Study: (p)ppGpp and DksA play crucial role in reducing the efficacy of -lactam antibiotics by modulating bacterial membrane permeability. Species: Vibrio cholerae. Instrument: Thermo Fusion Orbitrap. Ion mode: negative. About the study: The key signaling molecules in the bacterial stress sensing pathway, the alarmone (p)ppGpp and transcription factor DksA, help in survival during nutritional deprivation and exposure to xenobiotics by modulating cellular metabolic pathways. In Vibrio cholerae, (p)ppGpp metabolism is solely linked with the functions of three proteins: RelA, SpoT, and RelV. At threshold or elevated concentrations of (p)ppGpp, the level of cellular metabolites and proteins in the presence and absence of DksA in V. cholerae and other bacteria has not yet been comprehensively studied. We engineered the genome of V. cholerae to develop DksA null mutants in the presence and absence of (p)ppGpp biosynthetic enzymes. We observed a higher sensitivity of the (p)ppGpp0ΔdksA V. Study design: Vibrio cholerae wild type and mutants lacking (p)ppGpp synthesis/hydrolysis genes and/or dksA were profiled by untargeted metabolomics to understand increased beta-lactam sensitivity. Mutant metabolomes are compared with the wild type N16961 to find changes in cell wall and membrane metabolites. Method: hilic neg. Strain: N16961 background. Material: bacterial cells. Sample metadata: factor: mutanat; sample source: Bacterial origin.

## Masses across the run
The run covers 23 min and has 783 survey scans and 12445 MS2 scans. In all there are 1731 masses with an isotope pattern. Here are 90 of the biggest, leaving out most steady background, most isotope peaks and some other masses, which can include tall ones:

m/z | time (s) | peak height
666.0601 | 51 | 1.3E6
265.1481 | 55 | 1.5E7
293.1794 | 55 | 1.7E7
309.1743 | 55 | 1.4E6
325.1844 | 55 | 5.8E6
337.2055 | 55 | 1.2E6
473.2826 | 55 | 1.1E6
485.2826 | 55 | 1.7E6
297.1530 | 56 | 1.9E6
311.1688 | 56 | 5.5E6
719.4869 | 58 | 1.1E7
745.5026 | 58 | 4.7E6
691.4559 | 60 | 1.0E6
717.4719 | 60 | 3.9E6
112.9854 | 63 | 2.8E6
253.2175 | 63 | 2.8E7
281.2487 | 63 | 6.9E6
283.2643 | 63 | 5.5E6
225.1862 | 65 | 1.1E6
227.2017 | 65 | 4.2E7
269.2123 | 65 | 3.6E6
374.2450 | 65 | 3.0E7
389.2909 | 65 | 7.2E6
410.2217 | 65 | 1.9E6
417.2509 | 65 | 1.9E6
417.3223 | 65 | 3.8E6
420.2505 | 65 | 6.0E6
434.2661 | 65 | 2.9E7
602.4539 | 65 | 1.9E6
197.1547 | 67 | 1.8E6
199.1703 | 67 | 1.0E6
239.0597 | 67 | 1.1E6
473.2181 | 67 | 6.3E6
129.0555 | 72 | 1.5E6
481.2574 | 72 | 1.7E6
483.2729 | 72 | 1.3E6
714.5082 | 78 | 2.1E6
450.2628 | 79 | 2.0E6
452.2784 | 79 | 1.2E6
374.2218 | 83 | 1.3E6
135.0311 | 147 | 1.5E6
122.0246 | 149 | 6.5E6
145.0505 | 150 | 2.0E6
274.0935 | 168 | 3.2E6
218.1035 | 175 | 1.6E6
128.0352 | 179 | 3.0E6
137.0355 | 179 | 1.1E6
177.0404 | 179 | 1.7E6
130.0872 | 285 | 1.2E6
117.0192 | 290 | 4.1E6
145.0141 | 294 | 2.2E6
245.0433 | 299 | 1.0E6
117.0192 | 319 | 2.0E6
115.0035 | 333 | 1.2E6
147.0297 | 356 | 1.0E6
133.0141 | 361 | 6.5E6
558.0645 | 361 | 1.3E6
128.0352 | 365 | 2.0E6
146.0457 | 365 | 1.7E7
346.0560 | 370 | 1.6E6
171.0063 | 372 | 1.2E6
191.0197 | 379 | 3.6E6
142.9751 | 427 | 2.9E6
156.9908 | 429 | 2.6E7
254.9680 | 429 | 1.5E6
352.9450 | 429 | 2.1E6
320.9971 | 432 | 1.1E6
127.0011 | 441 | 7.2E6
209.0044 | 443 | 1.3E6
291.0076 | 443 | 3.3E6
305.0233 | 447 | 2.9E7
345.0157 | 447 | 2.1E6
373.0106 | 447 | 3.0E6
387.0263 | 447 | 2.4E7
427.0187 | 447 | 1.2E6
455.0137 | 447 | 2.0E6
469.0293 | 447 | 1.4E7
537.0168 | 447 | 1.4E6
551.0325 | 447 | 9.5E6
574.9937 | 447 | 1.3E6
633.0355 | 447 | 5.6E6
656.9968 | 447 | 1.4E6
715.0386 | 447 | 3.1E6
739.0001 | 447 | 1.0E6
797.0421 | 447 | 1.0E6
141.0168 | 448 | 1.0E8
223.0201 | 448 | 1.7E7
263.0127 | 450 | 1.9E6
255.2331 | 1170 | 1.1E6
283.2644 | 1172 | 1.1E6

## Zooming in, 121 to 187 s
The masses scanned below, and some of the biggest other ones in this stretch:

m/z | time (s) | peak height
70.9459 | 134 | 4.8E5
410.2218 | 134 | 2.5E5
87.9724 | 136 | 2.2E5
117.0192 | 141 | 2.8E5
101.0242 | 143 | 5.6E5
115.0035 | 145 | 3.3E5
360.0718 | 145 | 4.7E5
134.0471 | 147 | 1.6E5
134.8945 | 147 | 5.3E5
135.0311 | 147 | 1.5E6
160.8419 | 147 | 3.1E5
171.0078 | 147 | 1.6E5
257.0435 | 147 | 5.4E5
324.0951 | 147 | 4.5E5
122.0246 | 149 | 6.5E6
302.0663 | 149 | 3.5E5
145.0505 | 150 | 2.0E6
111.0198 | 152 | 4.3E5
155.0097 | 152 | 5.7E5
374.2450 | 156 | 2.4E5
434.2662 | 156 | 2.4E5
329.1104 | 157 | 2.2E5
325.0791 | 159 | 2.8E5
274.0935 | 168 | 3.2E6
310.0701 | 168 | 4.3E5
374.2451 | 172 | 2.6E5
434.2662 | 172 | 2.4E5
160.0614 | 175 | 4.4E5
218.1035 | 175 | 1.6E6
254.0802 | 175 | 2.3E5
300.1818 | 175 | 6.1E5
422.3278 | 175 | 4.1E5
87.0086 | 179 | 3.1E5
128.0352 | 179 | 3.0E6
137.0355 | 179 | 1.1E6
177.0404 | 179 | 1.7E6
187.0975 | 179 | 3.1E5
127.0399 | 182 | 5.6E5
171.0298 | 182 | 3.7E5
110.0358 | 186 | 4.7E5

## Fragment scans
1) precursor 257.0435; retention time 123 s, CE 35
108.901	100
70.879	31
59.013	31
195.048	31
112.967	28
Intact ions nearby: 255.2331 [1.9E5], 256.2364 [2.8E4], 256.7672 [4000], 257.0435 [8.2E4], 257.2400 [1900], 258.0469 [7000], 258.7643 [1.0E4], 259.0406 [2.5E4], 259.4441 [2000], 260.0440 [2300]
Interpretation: Reads as inorganic or metal-containing ion.

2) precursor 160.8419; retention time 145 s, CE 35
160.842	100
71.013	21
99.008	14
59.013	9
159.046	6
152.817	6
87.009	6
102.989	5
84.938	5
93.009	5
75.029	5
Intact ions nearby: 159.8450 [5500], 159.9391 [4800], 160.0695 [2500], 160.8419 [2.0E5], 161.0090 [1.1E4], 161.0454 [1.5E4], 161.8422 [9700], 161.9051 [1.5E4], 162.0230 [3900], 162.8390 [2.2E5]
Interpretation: Unassigned.

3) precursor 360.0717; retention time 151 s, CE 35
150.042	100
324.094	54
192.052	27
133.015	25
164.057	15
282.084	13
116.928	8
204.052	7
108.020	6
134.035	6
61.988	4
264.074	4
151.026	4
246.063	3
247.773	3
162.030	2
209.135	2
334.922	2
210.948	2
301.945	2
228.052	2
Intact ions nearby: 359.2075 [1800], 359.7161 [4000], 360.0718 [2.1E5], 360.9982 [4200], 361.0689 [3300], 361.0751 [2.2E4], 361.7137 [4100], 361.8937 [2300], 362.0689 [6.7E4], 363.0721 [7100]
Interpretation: Ion C12H15ClN5O6-, likely [M+Cl]- of C12H15N5O6; structure open. Class: Purine nucleosides.
Structure candidates for C12H15N5O6 [M+Cl]-, most likely first:
CC(=O)OCC1OC(n2cnc3c(=O)[nH]c(N)nc32)C(O)C1O, p=0.18
CC(=O)Nc1nc2c(ncn2C2OC(CO)C(O)C2O)c(=O)[nH]1, p=0.06
none of these, p=0.76
Peak formulas, by exact mass:
108.020: C4H2N3O-
134.035: C6H4N3O-
150.042: C5H4N5O-
164.057: C6H6N5O-
192.052: C7H6N5O2-
204.052: C8H6N5O2-
282.084: C10H12N5O5- loss of C2H3ClO
324.094: C12H14N5O6- loss of HCl

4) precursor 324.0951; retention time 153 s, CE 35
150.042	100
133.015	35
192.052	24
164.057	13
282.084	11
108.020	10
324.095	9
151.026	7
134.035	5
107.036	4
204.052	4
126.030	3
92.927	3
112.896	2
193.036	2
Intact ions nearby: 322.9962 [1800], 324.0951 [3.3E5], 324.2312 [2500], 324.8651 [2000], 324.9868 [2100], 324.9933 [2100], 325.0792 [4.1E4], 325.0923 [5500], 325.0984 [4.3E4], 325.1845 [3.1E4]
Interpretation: Elutes with scan 3, and together they fit one molecule, C12H15N5O6, as [M+Cl]- there and [M-H]- here. That would make the ion C12H14N5O6-.
Peak formulas, by exact mass:
108.020: C4H2N3O-
134.035: C6H4N3O-
150.042: C5H4N5O-
151.026: C5H3N4O2-
164.057: C6H6N5O-
192.052: C7H6N5O2-
282.084: C10H12N5O5- loss of C2H2O
324.095: C12H14N5O6- precursor

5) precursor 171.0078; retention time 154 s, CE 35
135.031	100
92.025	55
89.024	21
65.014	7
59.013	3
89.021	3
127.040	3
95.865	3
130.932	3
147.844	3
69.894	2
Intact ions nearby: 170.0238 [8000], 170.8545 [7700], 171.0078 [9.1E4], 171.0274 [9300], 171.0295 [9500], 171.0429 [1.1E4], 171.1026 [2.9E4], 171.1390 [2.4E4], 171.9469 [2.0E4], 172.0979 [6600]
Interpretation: Composition C5H4ClN4O-; not identified further.
Peak formulas, by exact mass:
65.014: C3HN2-
92.025: C4H2N3- loss of CH2ClNO
135.031: C5H3N4O- loss of HCl

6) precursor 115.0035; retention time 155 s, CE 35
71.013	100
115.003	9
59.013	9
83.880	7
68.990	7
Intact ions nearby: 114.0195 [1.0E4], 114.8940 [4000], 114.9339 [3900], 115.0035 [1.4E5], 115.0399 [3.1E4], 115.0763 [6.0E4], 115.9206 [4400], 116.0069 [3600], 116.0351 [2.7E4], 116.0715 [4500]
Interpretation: Composition C4H3O4-; not identified further.
Structure candidates for C4H4O4 [M-H]-, most likely first:
Fumaric acid, O=C(O)C=CC(=O)O, p=0.26
none of these, p=0.74
Peak formulas, by exact mass:
59.013: C2H3O2- loss of C2O2
71.013: C3H3O2- loss of CO2
115.003: C4H3O4- precursor

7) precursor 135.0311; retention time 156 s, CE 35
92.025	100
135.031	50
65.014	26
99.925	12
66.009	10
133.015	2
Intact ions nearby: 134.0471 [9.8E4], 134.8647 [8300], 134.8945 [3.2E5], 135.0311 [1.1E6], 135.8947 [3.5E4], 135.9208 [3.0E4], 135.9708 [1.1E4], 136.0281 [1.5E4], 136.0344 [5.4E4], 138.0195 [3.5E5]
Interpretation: Composition C5H3N4O-; not identified further. Class: Imidazopyrimidines.
Peak formulas, by exact mass:
65.014: C3HN2- loss of C2H2N2O
92.025: C4H2N3- loss of HNCO
135.031: C5H3N4O- precursor

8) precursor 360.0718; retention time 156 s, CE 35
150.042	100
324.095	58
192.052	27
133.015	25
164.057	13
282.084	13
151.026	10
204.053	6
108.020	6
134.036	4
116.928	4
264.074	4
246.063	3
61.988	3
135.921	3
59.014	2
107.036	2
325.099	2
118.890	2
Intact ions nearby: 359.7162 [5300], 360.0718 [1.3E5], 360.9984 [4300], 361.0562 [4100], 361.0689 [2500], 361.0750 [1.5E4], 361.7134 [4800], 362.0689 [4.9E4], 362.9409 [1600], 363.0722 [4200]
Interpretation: Ion C12H15ClN5O6-, likely [M+Cl]- of C12H15N5O6; structure open. Class: Purine nucleosides.
Structure candidates for C12H15N5O6 [M+Cl]-, most likely first:
CC(=O)OCC1OC(n2cnc3c(=O)[nH]c(N)nc32)C(O)C1O, p=0.18
CC(=O)Nc1nc2c(ncn2C2OC(CO)C(O)C2O)c(=O)[nH]1, p=0.06
none of these, p=0.76
Peak formulas, by exact mass:
108.020: C4H2N3O-
134.036: C6H4N3O-
150.042: C5H4N5O-
151.026: C5H3N4O2-
164.057: C6H6N5O-
192.052: C7H6N5O2-
204.053: C8H6N5O2-
282.084: C10H12N5O5- loss of C2H3ClO
324.095: C12H14N5O6- loss of HCl

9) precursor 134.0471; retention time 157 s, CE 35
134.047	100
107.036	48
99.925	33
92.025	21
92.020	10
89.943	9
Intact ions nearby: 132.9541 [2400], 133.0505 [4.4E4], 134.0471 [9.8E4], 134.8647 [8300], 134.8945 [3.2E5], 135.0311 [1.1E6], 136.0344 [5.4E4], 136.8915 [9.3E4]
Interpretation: Ion C5H4N5-, likely [M-H]- of C5H5N5; structure open.
Structure candidates for C5H5N5 [M-H]-, most likely first:
Adenine, Nc1nc[nH]c2ncnc1-2, p=0.32
none of these, p=0.68
Peak formulas, by exact mass:
92.025: C4H2N3- loss of CH2N2
107.036: C4H3N4- loss of HCN
134.047: C5H4N5- precursor

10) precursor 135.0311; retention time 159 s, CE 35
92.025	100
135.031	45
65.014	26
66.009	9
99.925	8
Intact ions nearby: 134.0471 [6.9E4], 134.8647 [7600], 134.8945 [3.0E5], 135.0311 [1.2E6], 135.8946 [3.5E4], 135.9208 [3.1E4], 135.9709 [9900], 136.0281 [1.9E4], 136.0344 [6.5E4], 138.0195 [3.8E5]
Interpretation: Composition C5H3N4O-; not identified further. Class: Imidazopyrimidines.
Peak formulas, by exact mass:
65.014: C3HN2- loss of C2H2N2O
92.025: C4H2N3- loss of HNCO
135.031: C5H3N4O- precursor

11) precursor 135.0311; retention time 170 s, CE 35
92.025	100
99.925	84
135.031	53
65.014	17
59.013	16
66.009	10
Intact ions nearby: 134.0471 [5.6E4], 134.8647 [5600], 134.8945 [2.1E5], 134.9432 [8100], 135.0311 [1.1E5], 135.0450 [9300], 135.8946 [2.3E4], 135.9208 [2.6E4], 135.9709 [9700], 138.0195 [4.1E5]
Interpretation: Composition C5H3N4O-; not identified further. This scan alone may not settle the call. The spectrum may be mixed.
Peak formulas, by exact mass:
65.014: C3HN2- loss of C2H2N2O
92.025: C4H2N3- loss of HNCO
135.031: C5H3N4O- precursor

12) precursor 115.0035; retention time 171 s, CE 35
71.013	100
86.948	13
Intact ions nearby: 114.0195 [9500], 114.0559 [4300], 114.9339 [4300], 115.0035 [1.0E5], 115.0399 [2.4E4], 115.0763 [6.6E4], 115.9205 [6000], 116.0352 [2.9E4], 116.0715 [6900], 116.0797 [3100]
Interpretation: Best ion formula, uncertain: C4H3O4-. This scan alone may not settle the call.
Structure candidates for C4H4O4 [M-H]-, most likely first:
Fumaric acid, O=C(O)C=CC(=O)O, p=0.21
2-oxooxetane-3-carboxylic acid, O=C(O)C1COC1=O, p=0.03
none of these, p=0.76
Peak formulas, by exact mass:
71.013: C3H3O2- loss of CO2

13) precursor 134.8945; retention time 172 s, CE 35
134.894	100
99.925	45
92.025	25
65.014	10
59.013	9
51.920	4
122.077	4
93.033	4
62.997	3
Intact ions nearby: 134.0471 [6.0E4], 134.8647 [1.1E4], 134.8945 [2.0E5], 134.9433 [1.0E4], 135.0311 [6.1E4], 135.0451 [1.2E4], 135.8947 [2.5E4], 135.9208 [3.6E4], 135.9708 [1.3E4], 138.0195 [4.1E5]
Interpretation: Unassigned.

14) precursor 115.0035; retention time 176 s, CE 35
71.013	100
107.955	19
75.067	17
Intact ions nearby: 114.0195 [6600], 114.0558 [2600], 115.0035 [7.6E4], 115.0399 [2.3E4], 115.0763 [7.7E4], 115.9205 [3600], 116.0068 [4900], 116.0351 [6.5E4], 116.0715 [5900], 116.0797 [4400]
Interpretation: Ion C4H3O4-, likely [M-H]- of C4H4O4; structure open. The spectrum may be mixed.
Structure candidates for C4H4O4 [M-H]-, most likely first:
Fumaric acid, O=C(O)C=CC(=O)O, p=0.26
none of these, p=0.74
Peak formulas, by exact mass:
71.013: C3H3O2- loss of CO2

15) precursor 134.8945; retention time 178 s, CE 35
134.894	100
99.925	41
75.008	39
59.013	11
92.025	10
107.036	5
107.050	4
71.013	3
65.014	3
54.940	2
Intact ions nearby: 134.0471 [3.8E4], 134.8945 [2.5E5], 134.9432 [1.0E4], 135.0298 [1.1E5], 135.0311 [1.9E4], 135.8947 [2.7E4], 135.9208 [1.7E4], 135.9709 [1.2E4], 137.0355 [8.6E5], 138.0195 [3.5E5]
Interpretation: Unassigned.

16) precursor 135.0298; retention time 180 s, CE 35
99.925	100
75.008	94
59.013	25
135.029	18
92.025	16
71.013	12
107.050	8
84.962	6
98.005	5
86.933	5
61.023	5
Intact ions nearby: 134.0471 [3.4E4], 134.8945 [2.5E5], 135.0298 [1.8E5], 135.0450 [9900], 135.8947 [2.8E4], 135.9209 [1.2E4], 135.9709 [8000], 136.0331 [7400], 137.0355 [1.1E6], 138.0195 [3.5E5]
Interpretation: Best ion formula, uncertain: C4H7O5-. The spectrum may be mixed.
Peak formulas, by exact mass:
59.013: C2H3O2- loss of C2H4O3
71.013: C3H3O2- loss of CH2O2 + H2O
75.008: C2H3O3- loss of C2H4O2
135.029: C4H7O5- precursor

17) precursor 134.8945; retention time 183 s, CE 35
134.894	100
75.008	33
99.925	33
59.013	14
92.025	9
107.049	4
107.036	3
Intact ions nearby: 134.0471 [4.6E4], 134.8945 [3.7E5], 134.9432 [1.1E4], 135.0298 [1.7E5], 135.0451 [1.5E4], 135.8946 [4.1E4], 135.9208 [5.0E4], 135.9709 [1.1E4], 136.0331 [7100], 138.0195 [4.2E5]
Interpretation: No confident match or formula.

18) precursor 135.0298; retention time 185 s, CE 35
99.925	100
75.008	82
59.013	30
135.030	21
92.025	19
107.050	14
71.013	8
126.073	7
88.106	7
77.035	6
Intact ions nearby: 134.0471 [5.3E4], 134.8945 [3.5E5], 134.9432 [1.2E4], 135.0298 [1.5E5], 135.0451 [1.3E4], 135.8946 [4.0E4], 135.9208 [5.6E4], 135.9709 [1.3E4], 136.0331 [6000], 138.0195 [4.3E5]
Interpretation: Best ion formula, uncertain: C4H7O5-. The spectrum may be mixed.

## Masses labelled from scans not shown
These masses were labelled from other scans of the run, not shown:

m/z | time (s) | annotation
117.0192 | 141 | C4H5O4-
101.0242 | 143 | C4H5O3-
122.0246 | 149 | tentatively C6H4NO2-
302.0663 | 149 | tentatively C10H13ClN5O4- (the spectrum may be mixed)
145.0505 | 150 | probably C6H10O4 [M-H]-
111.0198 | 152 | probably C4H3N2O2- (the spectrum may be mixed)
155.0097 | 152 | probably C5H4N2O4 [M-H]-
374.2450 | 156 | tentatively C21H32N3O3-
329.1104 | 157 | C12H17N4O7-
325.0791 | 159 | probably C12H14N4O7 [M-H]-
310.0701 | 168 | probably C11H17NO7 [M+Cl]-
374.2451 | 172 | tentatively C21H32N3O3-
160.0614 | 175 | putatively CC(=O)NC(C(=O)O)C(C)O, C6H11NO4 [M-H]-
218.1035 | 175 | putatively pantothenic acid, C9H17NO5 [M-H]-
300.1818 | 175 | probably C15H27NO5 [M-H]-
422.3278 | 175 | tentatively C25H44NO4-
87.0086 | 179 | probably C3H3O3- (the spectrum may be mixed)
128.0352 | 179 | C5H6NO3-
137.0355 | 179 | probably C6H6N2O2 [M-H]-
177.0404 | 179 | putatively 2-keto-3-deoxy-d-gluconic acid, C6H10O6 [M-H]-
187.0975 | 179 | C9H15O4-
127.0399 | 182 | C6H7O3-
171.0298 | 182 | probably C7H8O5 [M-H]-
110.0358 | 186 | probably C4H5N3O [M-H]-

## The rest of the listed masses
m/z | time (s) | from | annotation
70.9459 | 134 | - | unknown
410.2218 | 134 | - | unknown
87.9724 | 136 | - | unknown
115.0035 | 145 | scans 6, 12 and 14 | probably C4H4O4 [M-H]- (the spectrum may be mixed)
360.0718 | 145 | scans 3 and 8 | probably C12H15N5O6 [M+Cl]-
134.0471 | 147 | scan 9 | probably C5H5N5 [M-H]-
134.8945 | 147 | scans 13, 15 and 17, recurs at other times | unknown (perhaps background, or a peak's tail)
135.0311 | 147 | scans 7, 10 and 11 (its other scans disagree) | C5H3N4O-
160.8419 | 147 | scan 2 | unknown
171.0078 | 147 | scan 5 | C5H4ClN4O-
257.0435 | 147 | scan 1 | probably an inorganic or metal-containing ion
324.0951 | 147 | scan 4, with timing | probably [M-H]- of the molecule that gives 360.0718 (C12H15N5O6)
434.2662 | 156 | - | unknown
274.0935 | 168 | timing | probably [M-H]- of the molecule that gives 310.0701 (C11H17NO7)
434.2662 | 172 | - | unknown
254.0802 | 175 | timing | probably [M+Cl]- of the molecule that gives 218.1035 (putatively pantothenic acid)

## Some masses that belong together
- At 145 s, 2 masses probably come from one molecule, C12H15N5O6: 360.0718 [M+Cl]- and 324.0951 [M-H]-.
- At 168 s, 2 masses probably come from one molecule, C11H17NO7: 310.0701 [M+Cl]- and 274.0935 [M-H]-.
- At 175 s, 2 masses probably come from one molecule, putatively pantothenic acid (C9H17NO5): 218.1035 [M-H]- and 254.0802 [M+Cl]-.